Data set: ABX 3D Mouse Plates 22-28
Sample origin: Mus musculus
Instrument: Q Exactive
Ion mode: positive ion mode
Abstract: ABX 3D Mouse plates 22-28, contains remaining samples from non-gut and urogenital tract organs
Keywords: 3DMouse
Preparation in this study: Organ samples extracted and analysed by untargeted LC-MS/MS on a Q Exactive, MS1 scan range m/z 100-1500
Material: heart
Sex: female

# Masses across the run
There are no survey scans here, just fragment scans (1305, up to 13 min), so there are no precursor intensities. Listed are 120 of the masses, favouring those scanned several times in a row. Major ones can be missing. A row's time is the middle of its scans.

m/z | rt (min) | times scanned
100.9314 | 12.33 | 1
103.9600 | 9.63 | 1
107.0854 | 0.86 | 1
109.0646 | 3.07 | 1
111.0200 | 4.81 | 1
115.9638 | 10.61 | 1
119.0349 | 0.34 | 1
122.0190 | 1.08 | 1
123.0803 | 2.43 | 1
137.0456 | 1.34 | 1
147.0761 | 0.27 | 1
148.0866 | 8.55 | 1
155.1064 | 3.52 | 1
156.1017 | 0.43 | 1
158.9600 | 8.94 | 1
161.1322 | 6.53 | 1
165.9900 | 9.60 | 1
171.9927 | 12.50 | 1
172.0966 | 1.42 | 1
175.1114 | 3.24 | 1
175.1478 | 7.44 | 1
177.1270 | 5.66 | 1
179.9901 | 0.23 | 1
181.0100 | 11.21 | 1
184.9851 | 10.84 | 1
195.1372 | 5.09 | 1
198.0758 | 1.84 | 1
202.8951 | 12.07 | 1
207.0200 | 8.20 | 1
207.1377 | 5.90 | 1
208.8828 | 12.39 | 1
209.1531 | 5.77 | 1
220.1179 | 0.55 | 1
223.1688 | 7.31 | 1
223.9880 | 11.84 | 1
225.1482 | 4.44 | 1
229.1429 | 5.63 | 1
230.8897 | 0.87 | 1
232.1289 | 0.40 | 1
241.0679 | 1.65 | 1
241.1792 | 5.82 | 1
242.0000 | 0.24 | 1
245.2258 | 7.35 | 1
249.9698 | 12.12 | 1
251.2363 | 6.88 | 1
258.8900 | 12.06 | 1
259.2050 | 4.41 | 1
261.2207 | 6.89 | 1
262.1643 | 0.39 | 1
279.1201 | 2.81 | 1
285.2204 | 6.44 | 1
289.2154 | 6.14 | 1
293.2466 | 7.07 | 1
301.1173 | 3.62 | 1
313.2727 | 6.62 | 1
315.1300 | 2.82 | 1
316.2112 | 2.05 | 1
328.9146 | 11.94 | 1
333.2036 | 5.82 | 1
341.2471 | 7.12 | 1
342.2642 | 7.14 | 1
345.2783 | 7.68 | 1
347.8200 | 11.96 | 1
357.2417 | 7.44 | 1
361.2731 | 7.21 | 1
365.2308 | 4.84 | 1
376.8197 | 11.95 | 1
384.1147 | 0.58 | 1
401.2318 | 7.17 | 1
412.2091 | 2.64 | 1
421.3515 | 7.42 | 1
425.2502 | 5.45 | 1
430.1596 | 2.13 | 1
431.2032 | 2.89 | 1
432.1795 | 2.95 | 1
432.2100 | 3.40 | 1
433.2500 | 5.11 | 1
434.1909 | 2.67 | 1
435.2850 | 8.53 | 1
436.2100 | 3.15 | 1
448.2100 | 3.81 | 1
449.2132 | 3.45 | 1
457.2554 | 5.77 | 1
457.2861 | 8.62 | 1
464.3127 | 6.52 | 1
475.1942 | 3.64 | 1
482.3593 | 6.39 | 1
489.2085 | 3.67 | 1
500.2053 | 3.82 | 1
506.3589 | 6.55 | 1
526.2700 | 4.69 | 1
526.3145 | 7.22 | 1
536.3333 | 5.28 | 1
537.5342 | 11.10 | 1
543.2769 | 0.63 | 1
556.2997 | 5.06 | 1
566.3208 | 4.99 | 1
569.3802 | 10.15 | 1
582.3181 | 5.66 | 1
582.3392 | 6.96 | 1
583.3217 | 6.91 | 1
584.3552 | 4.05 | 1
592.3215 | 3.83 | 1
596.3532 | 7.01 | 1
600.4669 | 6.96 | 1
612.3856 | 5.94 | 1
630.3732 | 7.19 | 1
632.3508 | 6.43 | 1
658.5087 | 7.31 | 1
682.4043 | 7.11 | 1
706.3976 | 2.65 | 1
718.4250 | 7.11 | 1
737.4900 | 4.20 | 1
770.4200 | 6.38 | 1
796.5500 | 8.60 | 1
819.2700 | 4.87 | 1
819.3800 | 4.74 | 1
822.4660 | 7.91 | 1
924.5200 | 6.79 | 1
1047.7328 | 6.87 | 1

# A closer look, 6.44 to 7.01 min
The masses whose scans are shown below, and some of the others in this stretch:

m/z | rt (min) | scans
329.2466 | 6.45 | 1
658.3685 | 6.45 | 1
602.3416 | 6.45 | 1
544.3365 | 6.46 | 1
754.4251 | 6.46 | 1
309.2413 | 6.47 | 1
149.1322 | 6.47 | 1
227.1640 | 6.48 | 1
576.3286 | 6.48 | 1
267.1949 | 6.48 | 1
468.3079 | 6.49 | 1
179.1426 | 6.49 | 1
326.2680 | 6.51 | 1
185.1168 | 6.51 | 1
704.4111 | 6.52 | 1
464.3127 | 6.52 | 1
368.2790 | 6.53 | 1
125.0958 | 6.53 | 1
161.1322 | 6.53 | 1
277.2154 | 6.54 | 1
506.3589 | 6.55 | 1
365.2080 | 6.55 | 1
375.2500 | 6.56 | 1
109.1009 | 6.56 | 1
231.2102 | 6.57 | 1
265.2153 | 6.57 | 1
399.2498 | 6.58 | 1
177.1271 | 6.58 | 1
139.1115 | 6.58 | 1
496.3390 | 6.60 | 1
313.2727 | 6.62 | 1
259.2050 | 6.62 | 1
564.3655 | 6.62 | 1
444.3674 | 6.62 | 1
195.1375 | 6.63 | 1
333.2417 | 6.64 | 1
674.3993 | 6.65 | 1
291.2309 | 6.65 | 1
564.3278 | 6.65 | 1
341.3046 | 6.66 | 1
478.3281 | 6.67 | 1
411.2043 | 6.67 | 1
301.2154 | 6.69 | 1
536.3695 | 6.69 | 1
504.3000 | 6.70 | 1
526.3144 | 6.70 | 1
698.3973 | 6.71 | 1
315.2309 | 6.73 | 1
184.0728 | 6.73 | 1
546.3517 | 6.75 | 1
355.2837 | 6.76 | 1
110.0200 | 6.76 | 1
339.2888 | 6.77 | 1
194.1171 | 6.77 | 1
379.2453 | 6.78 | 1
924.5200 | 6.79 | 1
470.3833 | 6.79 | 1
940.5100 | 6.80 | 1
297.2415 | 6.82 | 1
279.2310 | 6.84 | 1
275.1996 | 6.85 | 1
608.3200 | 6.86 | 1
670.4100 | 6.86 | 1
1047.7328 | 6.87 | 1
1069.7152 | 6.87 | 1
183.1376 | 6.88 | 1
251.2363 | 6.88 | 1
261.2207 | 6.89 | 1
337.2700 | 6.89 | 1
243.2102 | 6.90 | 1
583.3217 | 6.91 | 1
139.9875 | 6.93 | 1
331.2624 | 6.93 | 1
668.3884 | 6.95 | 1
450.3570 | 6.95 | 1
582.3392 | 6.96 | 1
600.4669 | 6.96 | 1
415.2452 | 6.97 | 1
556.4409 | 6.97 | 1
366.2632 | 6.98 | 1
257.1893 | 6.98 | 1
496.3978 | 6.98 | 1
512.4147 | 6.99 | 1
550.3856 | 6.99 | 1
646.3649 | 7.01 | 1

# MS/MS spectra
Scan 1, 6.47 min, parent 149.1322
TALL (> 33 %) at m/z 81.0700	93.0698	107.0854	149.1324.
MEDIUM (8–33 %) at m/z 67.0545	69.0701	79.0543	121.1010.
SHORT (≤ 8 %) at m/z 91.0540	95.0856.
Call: Composition C11H17+; not identified further.
Peaks: 149.1324 = C11H17+ (precursor) | 121.1010 = C9H13+ | 107.0854 = C8H11+ | 95.0856 = C7H11+ | 93.0698 = C7H9+ | 91.0540 = C7H7+ | 81.0700 = C6H9+ | 79.0543 = C6H7+ | 69.0701 = C5H9+ | 67.0545 = C5H7+

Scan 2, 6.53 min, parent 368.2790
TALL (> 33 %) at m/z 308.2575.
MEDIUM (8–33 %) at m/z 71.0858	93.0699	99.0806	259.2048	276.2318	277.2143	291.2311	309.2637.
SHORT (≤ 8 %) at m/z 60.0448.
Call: Composition C21H38NO4+; not identified further.
Peaks: 308.2575 = C19H34NO2+ | 291.2311 = C19H31O2+ | 276.2318 = C18H30NO+ | 259.2048 = C18H27O+ | 99.0806 = C6H11O+ | 93.0699 = C7H9+ | 71.0858 = C5H11+ | 60.0448 = C2H6NO+

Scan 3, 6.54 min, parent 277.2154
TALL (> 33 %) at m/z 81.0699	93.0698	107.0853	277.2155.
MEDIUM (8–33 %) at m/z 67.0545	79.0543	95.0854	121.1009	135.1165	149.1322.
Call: Composition C18H29O2+; not identified further.
Peaks: 277.2155 = C18H29O2+ (precursor) | 149.1322 = C11H17+ | 135.1165 = C10H15+ | 121.1009 = C9H13+ | 107.0853 = C8H11+ | 95.0854 = C7H11+ | 93.0698 = C7H9+ | 81.0699 = C6H9+ | 79.0543 = C6H7+ | 67.0545 = C5H7+

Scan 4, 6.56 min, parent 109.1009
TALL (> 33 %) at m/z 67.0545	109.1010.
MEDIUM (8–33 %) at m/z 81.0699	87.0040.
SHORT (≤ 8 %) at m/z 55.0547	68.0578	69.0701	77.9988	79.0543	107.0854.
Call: Composition C8H13+; not identified further.
Peaks: 109.1010 = C8H13+ (precursor) | 81.0699 = C6H9+ | 79.0543 = C6H7+ | 67.0545 = C5H7+ | 55.0547 = C4H7+

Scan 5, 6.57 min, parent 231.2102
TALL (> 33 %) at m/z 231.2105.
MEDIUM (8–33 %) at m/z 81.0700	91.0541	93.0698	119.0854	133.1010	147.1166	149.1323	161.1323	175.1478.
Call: Composition C17H27+; not identified further.
Peaks: 231.2105 = C17H27+ (precursor) | 175.1478 = C13H19+ | 161.1323 = C12H17+ | 149.1323 = C11H17+ | 147.1166 = C11H15+ | 133.1010 = C10H13+ | 119.0854 = C9H11+ | 93.0698 = C7H9+ | 91.0541 = C7H7+ | 81.0700 = C6H9+

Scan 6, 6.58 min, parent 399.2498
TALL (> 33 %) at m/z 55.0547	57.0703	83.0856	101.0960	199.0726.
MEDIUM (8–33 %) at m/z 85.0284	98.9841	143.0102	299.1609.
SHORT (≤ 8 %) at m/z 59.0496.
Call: C18H39O7P, seen as [M+H]+; assigned to Tri(butoxyethyl)phosphate, CCCCOCCOP(=O)(OCCOCCCC)OCCOCCCC. Likely class: Organic phosphoric acids and derivatives.
Peaks: 299.1609 = C12H28O6P+ | 199.0726 = C6H16O5P+ | 143.0102 = C2H8O5P+ | 101.0960 = C6H13O+ | 98.9841 = H4O4P+ | 85.0284 = C4H5O2+ | 83.0856 = C6H11+ | 59.0496 = C3H7O+ | 57.0703 = C4H9+ | 55.0547 = C4H7+
Candidates for C18H39O7P [M+H]+, with the chance of each: 0.97 Tri(butoxyethyl)phosphate, CCCCOCCOP(=O)(OCCOCCCC)OCCOCCCC | 0.03 other

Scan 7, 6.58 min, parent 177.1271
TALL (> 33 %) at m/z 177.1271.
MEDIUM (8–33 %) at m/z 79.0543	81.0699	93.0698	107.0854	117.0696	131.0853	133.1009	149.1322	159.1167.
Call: Composition C12H17O+; not identified further.
Peaks: 177.1271 = C12H17O+ (precursor) | 159.1167 = C12H15+ | 149.1322 = C11H17+ | 133.1009 = C10H13+ | 131.0853 = C10H11+ | 117.0696 = C9H9+ | 107.0854 = C8H11+ | 93.0698 = C7H9+ | 81.0699 = C6H9+ | 79.0543 = C6H7+

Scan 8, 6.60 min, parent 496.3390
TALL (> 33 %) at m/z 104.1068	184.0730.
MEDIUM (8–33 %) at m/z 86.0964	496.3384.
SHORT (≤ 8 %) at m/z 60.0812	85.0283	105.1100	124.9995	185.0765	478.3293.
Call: LPC 16:0, C24H50NO7P, [M+H]+; lysophosphatidylcholine by its class-specific fragments.
Peaks: 496.3384 = C24H51NO7P+ (precursor) | 478.3293 = C24H49NO6P+ | 184.0730 = C5H15NO4P+ | 124.9995 = C2H6O4P+ | 104.1068 = C5H14NO+ | 86.0964 = C5H12N+ | 60.0812 = C3H10N+

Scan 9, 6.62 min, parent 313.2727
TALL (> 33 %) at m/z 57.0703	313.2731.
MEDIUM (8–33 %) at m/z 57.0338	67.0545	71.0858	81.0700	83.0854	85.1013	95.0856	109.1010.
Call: Composition C19H37O3+; not identified further.
Peaks: 313.2731 = C19H37O3+ (precursor) | 109.1010 = C8H13+ | 95.0856 = C7H11+ | 85.1013 = C6H13+ | 83.0854 = C6H11+ | 81.0700 = C6H9+ | 71.0858 = C5H11+ | 67.0545 = C5H7+ | 57.0703 = C4H9+ | 57.0338 = C3H5O+

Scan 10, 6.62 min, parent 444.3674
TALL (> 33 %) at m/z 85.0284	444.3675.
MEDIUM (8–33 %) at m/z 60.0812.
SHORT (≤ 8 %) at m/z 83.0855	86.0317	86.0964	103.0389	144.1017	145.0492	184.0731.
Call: CAR 18:0;O, C25H49NO5, [M+H]+; acylcarnitine by its class-specific fragments.
Peaks: 444.3675 = C25H50NO5+ (precursor) | 145.0492 = C6H9O4+ | 85.0284 = C4H5O2+ | 60.0812 = C3H10N+

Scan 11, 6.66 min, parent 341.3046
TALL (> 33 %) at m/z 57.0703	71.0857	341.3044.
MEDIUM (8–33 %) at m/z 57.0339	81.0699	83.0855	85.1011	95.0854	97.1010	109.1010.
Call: Composition C21H41O3+; not identified further. Likely class: Glycerolipids.
Peaks: 341.3044 = C21H41O3+ (precursor) | 109.1010 = C8H13+ | 97.1010 = C7H13+ | 95.0854 = C7H11+ | 85.1011 = C6H13+ | 83.0855 = C6H11+ | 81.0699 = C6H9+ | 71.0857 = C5H11+ | 57.0703 = C4H9+ | 57.0339 = C3H5O+

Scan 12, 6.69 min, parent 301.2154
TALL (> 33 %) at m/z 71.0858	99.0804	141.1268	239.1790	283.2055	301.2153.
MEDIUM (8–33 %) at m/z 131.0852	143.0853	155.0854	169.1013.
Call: Composition C20H29O2+; not identified further.
Peaks: 301.2153 = C20H29O2+ (precursor) | 283.2055 = C20H27O+ | 239.1790 = C18H23+ | 169.1013 = C13H13+ | 155.0854 = C12H11+ | 143.0853 = C11H11+ | 141.1268 = C9H17O+ | 131.0852 = C10H11+ | 99.0804 = C6H11O+ | 71.0858 = C5H11+

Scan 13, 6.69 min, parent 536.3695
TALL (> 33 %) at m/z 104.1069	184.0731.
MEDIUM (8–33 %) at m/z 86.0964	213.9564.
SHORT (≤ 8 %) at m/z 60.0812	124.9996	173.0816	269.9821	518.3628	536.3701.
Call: Fragments are those of a lysophosphatidylcholine. Mass fits LPC 19:1, C27H54NO7P, as [M+H]+.
Peaks: 536.3701 = C27H55NO7P+ (precursor) | 184.0731 = C5H15NO4P+ | 124.9996 = C2H6O4P+ | 104.1069 = C5H14NO+ | 86.0964 = C5H12N+ | 60.0812 = C3H10N+

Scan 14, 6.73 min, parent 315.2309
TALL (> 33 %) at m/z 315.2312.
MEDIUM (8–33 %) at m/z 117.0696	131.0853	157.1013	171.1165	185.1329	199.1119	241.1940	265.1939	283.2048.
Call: Composition C21H31O2+; not identified further.
Peaks: 315.2312 = C21H31O2+ (precursor) | 283.2048 = C20H27O+ | 265.1939 = C20H25+ | 241.1940 = C18H25+ | 199.1119 = C14H15O+ | 185.1329 = C14H17+ | 171.1165 = C13H15+ | 157.1013 = C12H13+ | 131.0853 = C10H11+ | 117.0696 = C9H9+

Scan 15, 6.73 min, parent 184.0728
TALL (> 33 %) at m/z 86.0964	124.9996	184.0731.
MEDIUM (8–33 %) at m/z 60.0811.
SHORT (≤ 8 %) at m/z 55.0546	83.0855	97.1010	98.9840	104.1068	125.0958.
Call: Composition C5H15NO4P+; not identified further. Likely class: Organonitrogen compounds.
Peaks: 184.0731 = C5H15NO4P+ (precursor) | 124.9996 = C2H6O4P+ | 86.0964 = C5H12N+ | 60.0811 = C3H10N+

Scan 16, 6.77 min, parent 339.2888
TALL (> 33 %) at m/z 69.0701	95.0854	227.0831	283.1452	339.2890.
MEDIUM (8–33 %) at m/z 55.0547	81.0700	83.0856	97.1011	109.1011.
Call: Composition C21H39O3+; not identified further. Likely class: Glycerolipids.
Peaks: 339.2890 = C21H39O3+ (precursor) | 109.1011 = C8H13+ | 97.1011 = C7H13+ | 95.0854 = C7H11+ | 83.0856 = C6H11+ | 81.0700 = C6H9+ | 69.0701 = C5H9+ | 55.0547 = C4H7+

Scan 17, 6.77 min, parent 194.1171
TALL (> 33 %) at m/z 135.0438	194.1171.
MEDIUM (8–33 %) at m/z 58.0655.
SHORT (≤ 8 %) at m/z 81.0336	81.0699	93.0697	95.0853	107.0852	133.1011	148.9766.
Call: Composition C11H16NO2+; not identified further.
Peaks: 194.1171 = C11H16NO2+ (precursor) | 135.0438 = C8H7O2+ | 133.1011 = C10H13+ | 107.0852 = C8H11+ | 95.0853 = C7H11+ | 93.0697 = C7H9+ | 81.0699 = C6H9+ | 81.0336 = C5H5O+ | 58.0655 = C3H8N+

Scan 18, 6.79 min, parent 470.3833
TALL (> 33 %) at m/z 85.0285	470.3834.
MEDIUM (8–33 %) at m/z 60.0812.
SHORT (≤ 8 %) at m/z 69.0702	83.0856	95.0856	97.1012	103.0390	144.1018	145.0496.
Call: Lipid: CAR 20:1;O (C27H51NO5, [M+H]+).
Peaks: 470.3834 = C27H52NO5+ (precursor) | 145.0496 = C6H9O4+ | 144.1018 = C7H14NO2+ | 85.0285 = C4H5O2+ | 60.0812 = C3H10N+

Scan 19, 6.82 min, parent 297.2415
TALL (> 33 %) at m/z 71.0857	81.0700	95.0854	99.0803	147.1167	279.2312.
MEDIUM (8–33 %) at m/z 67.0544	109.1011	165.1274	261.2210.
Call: Composition C18H33O3+; not identified further.
Peaks: 279.2312 = C18H31O2+ | 261.2210 = C18H29O+ | 165.1274 = C11H17O+ | 147.1167 = C11H15+ | 109.1011 = C8H13+ | 99.0803 = C6H11O+ | 95.0854 = C7H11+ | 81.0700 = C6H9+ | 71.0857 = C5H11+ | 67.0544 = C5H7+

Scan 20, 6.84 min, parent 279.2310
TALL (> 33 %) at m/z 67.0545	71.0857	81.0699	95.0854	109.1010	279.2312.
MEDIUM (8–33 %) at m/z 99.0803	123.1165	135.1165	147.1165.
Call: Composition C18H31O2+; not identified further. Likely class: Fatty Acyls.
Peaks: 279.2312 = C18H31O2+ (precursor) | 147.1165 = C11H15+ | 135.1165 = C10H15+ | 123.1165 = C9H15+ | 109.1010 = C8H13+ | 99.0803 = C6H11O+ | 95.0854 = C7H11+ | 81.0699 = C6H9+ | 71.0857 = C5H11+ | 67.0545 = C5H7+

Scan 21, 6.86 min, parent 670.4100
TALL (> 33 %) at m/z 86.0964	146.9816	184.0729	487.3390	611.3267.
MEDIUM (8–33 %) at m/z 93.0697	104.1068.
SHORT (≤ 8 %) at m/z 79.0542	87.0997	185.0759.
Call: Fragments with one fitting formula: 104.1068 C5H14NO+, 93.0697 C7H9+, 86.0964 C5H12N+, 79.0542 C6H7+. Commonly read as 104.1068 (choline), though other structures fit.

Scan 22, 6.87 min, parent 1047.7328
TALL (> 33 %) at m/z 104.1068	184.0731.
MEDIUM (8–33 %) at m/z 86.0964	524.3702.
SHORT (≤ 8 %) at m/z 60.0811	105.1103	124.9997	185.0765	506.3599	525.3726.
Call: Composition C52H109N2O14P2+; not identified further. Likely class: Glycerophospholipids.
Peaks: 506.3599 = C26H53NO6P+ | 184.0731 = C5H15NO4P+ | 124.9997 = C2H6O4P+ | 104.1068 = C5H14NO+ | 86.0964 = C5H12N+ | 60.0811 = C3H10N+

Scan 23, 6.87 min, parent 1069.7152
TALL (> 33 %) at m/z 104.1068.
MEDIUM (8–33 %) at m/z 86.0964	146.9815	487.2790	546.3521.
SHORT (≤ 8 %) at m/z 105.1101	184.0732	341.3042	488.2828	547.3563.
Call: Composition C52H108N2NaO14P2+; not identified further. Likely class: Glycerophospholipids.
Peaks: 146.9815 = C2H5NaO4P+ | 104.1068 = C5H14NO+ | 86.0964 = C5H12N+

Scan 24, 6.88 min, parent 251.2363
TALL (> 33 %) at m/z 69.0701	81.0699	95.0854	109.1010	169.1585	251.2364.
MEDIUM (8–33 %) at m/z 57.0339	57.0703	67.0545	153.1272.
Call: Composition C17H31O+; not identified further. Likely class: Organooxygen compounds.
Peaks: 251.2364 = C17H31O+ (precursor) | 169.1585 = C11H21O+ | 153.1272 = C10H17O+ | 109.1010 = C8H13+ | 95.0854 = C7H11+ | 81.0699 = C6H9+ | 69.0701 = C5H9+ | 67.0545 = C5H7+ | 57.0703 = C4H9+ | 57.0339 = C3H5O+

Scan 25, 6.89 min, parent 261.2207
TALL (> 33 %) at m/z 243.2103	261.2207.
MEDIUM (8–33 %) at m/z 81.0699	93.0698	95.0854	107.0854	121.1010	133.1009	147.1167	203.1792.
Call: Composition C18H29O+; not identified further. Likely class: Fatty Acyls.
Peaks: 261.2207 = C18H29O+ (precursor) | 243.2103 = C18H27+ | 203.1792 = C15H23+ | 147.1167 = C11H15+ | 133.1009 = C10H13+ | 121.1010 = C9H13+ | 107.0854 = C8H11+ | 95.0854 = C7H11+ | 93.0698 = C7H9+ | 81.0699 = C6H9+

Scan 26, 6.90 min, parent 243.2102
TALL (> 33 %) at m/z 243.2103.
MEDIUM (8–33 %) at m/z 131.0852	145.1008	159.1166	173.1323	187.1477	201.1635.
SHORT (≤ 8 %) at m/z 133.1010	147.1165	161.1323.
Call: Composition C18H27+; not identified further.
Peaks: 243.2103 = C18H27+ (precursor) | 201.1635 = C15H21+ | 187.1477 = C14H19+ | 173.1323 = C13H17+ | 161.1323 = C12H17+ | 159.1166 = C12H15+ | 147.1165 = C11H15+ | 145.1008 = C11H13+ | 133.1010 = C10H13+ | 131.0852 = C10H11+

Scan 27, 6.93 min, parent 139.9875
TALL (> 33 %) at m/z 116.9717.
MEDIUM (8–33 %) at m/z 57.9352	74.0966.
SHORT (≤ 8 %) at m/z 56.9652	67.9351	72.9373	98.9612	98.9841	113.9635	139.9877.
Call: Reads as inorganic or metal-containing ion.

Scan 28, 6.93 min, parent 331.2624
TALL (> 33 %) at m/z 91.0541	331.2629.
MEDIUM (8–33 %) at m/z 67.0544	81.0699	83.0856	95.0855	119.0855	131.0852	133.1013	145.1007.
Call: Composition C22H35O2+; not identified further.
Peaks: 331.2629 = C22H35O2+ (precursor) | 145.1007 = C11H13+ | 133.1013 = C10H13+ | 131.0852 = C10H11+ | 119.0855 = C9H11+ | 95.0855 = C7H11+ | 91.0541 = C7H7+ | 83.0856 = C6H11+ | 81.0699 = C6H9+ | 67.0544 = C5H7+

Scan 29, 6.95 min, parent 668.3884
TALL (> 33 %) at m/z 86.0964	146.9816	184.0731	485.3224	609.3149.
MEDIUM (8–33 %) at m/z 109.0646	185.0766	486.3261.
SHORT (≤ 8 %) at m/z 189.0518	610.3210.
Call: Ion formula probably C33H60NNaO9P+.
Peaks: 609.3149 = C30H51NaO9P+ | 146.9816 = C2H5NaO4P+ | 109.0646 = C7H9O+ | 86.0964 = C5H12N+

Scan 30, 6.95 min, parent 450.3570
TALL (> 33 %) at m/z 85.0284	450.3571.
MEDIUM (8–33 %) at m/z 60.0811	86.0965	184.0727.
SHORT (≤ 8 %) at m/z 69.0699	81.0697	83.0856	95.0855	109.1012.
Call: Composition C27H48NO4+; not identified further.
Peaks: 450.3571 = C27H48NO4+ (precursor) | 95.0855 = C7H11+ | 86.0965 = C5H12N+ | 85.0284 = C4H5O2+ | 81.0697 = C6H9+ | 69.0699 = C5H9+ | 60.0811 = C3H10N+

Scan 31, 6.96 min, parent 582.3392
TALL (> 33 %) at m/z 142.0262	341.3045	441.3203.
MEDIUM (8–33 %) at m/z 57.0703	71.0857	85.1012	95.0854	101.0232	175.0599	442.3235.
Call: Tentatively the lipid PE 22:1;O2 (C27H52NO10P, [M+H]+).
Peaks: 441.3203 = C25H45O6+ | 341.3045 = C21H41O3+ | 175.0599 = C7H11O5+ | 142.0262 = C2H9NO4P+ | 101.0232 = C4H5O3+ | 95.0854 = C7H11+ | 85.1012 = C6H13+ | 71.0857 = C5H11+ | 57.0703 = C4H9+

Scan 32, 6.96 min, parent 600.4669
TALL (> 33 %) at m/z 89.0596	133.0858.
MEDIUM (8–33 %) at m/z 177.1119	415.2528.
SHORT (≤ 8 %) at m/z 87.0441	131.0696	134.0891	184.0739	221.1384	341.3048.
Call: [M+NH4]+ of C30H62O10; probably Polidocanol, CCCCCCCCCCCCOCCOCCOCCOCCOCCOCCOCCOCCOCCO or a near isomer.
Peaks: 415.2528 = C18H39O10+ | 177.1119 = C8H17O4+ | 133.0858 = C6H13O3+ | 89.0596 = C4H9O2+ | 87.0441 = C4H7O2+

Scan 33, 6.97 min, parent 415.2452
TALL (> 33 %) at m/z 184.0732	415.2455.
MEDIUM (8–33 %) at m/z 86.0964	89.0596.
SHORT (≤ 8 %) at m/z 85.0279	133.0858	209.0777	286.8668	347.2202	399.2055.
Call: Fragments with one fitting formula: 133.0858 C6H13O3+, 89.0596 C4H9O2+, 86.0964 C5H12N+, 85.0279 C4H5O2+. Commonly read as 89.0596 (polyethylene glycol unit), though other structures fit.

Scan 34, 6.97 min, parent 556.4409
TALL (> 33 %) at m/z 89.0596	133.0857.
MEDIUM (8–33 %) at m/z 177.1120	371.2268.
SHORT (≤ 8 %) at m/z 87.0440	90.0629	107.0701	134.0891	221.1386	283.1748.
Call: [M+NH4]+ of C28H58O9; probably Octaethylene glycol monododecyl ether, CCCCCCCCCCCCOCCOCCOCCOCCOCCOCCOCCOCCO or a near isomer. Likely class: Organooxygen compounds.
Peaks: 371.2268 = C16H35O9+ | 177.1120 = C8H17O4+ | 133.0857 = C6H13O3+ | 89.0596 = C4H9O2+

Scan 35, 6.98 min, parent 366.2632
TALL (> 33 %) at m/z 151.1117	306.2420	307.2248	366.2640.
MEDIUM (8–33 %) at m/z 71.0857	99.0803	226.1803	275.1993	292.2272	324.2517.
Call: Composition C21H36NO4+; not identified further.
Peaks: 366.2640 = C21H36NO4+ (precursor) | 324.2517 = C19H34NO3+ | 306.2420 = C19H32NO2+ | 292.2272 = C18H30NO2+ | 275.1993 = C18H27O2+ | 226.1803 = C13H24NO2+ | 151.1117 = C10H15O+ | 99.0803 = C6H11O+ | 71.0857 = C5H11+

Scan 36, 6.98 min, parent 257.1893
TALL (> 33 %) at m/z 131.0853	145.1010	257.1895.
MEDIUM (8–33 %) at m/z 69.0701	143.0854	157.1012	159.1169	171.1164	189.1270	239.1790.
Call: Composition C18H25O+; not identified further.
Peaks: 257.1895 = C18H25O+ (precursor) | 239.1790 = C18H23+ | 189.1270 = C13H17O+ | 171.1164 = C13H15+ | 159.1169 = C12H15+ | 157.1012 = C12H13+ | 145.1010 = C11H13+ | 143.0854 = C11H11+ | 131.0853 = C10H11+ | 69.0701 = C5H9+

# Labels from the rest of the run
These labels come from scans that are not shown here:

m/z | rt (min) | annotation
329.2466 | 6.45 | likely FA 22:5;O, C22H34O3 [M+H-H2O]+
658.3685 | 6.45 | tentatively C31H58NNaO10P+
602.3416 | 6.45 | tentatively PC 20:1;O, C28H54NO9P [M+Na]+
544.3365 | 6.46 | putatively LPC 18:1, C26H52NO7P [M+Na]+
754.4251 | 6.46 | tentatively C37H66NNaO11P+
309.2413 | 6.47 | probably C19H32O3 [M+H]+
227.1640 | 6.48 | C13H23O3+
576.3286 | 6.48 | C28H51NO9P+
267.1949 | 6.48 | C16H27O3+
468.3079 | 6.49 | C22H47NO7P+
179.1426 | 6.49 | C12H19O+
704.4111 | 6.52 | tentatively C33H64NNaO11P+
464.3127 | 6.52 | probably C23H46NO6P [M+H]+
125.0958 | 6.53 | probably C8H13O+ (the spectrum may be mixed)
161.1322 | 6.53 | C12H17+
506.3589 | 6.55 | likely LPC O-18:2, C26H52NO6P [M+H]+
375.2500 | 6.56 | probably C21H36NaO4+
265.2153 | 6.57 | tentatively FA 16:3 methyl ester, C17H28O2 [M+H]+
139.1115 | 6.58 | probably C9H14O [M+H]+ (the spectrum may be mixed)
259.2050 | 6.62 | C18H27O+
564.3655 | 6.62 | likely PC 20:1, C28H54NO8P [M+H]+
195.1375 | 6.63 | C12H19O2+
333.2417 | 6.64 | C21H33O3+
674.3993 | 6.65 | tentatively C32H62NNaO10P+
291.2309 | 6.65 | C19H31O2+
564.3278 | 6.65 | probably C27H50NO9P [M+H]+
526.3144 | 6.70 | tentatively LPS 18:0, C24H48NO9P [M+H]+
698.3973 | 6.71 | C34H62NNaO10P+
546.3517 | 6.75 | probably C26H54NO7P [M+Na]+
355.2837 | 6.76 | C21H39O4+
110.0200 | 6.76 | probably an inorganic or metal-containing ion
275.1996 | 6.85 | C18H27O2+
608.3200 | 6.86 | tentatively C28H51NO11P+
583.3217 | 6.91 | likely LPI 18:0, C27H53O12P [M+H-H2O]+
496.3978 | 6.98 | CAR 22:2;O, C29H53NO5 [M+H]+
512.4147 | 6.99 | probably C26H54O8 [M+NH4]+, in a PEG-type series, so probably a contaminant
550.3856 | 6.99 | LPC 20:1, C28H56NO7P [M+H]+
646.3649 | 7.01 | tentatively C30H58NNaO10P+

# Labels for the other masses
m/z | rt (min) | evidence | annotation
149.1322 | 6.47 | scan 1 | C11H17+
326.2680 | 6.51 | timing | probably [M+NH4]+ of the molecule that gives 309.2413 (C19H32O3)
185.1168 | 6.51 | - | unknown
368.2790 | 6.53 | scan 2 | C21H38NO4+
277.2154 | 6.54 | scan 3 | C18H29O2+
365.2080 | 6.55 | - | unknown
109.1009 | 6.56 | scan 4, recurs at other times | C8H13+ (perhaps background, or a peak's tail)
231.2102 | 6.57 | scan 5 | C17H27+
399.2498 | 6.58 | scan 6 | Tri(butoxyethyl)phosphate, C18H39O7P [M+H]+, usually a lab contaminant
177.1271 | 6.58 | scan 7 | C12H17O+
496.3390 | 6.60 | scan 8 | LPC 16:0, C24H50NO7P [M+H]+
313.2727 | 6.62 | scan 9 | C19H37O3+
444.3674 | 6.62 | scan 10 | CAR 18:0;O, C25H49NO5 [M+H]+
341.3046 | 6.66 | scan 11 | C21H41O3+
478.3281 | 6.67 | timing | probably [M+H-H2O]+ of the molecule that gives 496.3390 (LPC 16:0)
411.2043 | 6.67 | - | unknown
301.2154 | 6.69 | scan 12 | C20H29O2+
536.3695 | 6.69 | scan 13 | LPC 19:1, C27H54NO7P [M+H]+
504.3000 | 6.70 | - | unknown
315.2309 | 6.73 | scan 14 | C21H31O2+
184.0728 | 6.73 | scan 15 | C5H15NO4P+
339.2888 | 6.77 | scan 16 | C21H39O3+
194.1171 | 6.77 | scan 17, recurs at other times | C11H16NO2+ (perhaps background, or a peak's tail)
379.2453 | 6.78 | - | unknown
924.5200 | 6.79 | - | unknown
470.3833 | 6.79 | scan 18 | CAR 20:1;O, C27H51NO5 [M+H]+
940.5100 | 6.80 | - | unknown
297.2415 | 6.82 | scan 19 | C18H33O3+
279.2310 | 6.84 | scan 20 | C18H31O2+
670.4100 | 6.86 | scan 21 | unknown
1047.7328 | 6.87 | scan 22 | C52H109N2O14P2+
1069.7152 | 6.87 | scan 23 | C52H108N2NaO14P2+
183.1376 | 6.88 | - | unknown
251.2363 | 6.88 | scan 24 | C17H31O+
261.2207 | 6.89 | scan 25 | C18H29O+
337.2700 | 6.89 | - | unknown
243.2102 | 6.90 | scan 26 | C18H27+
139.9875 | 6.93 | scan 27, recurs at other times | probably an inorganic or metal-containing ion (perhaps background, or a peak's tail)
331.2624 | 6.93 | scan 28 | C22H35O2+
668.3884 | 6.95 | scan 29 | tentatively C33H60NNaO9P+
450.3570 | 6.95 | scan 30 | C27H48NO4+
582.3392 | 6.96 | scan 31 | tentatively PE 22:1;O2, C27H52NO10P [M+H]+
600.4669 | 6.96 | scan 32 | likely Polidocanol or an isomer, C30H62O10 [M+NH4]+, usually a lab contaminant
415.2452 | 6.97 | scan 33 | unknown
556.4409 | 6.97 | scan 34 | likely Octaethylene glycol monododecyl ether or an isomer, C28H58O9 [M+NH4]+, usually a lab contaminant
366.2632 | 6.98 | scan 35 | C21H36NO4+
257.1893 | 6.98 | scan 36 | C18H25O+

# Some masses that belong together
- At 6.47 min, 2 masses probably come from one molecule, C19H32O3: 309.2413 [M+H]+ and 326.2680 [M+NH4]+.
- At 6.60 min, 2 masses probably come from one molecule, LPC 16:0 (C24H50NO7P): 496.3390 [M+H]+ and 478.3281 [M+H-H2O]+.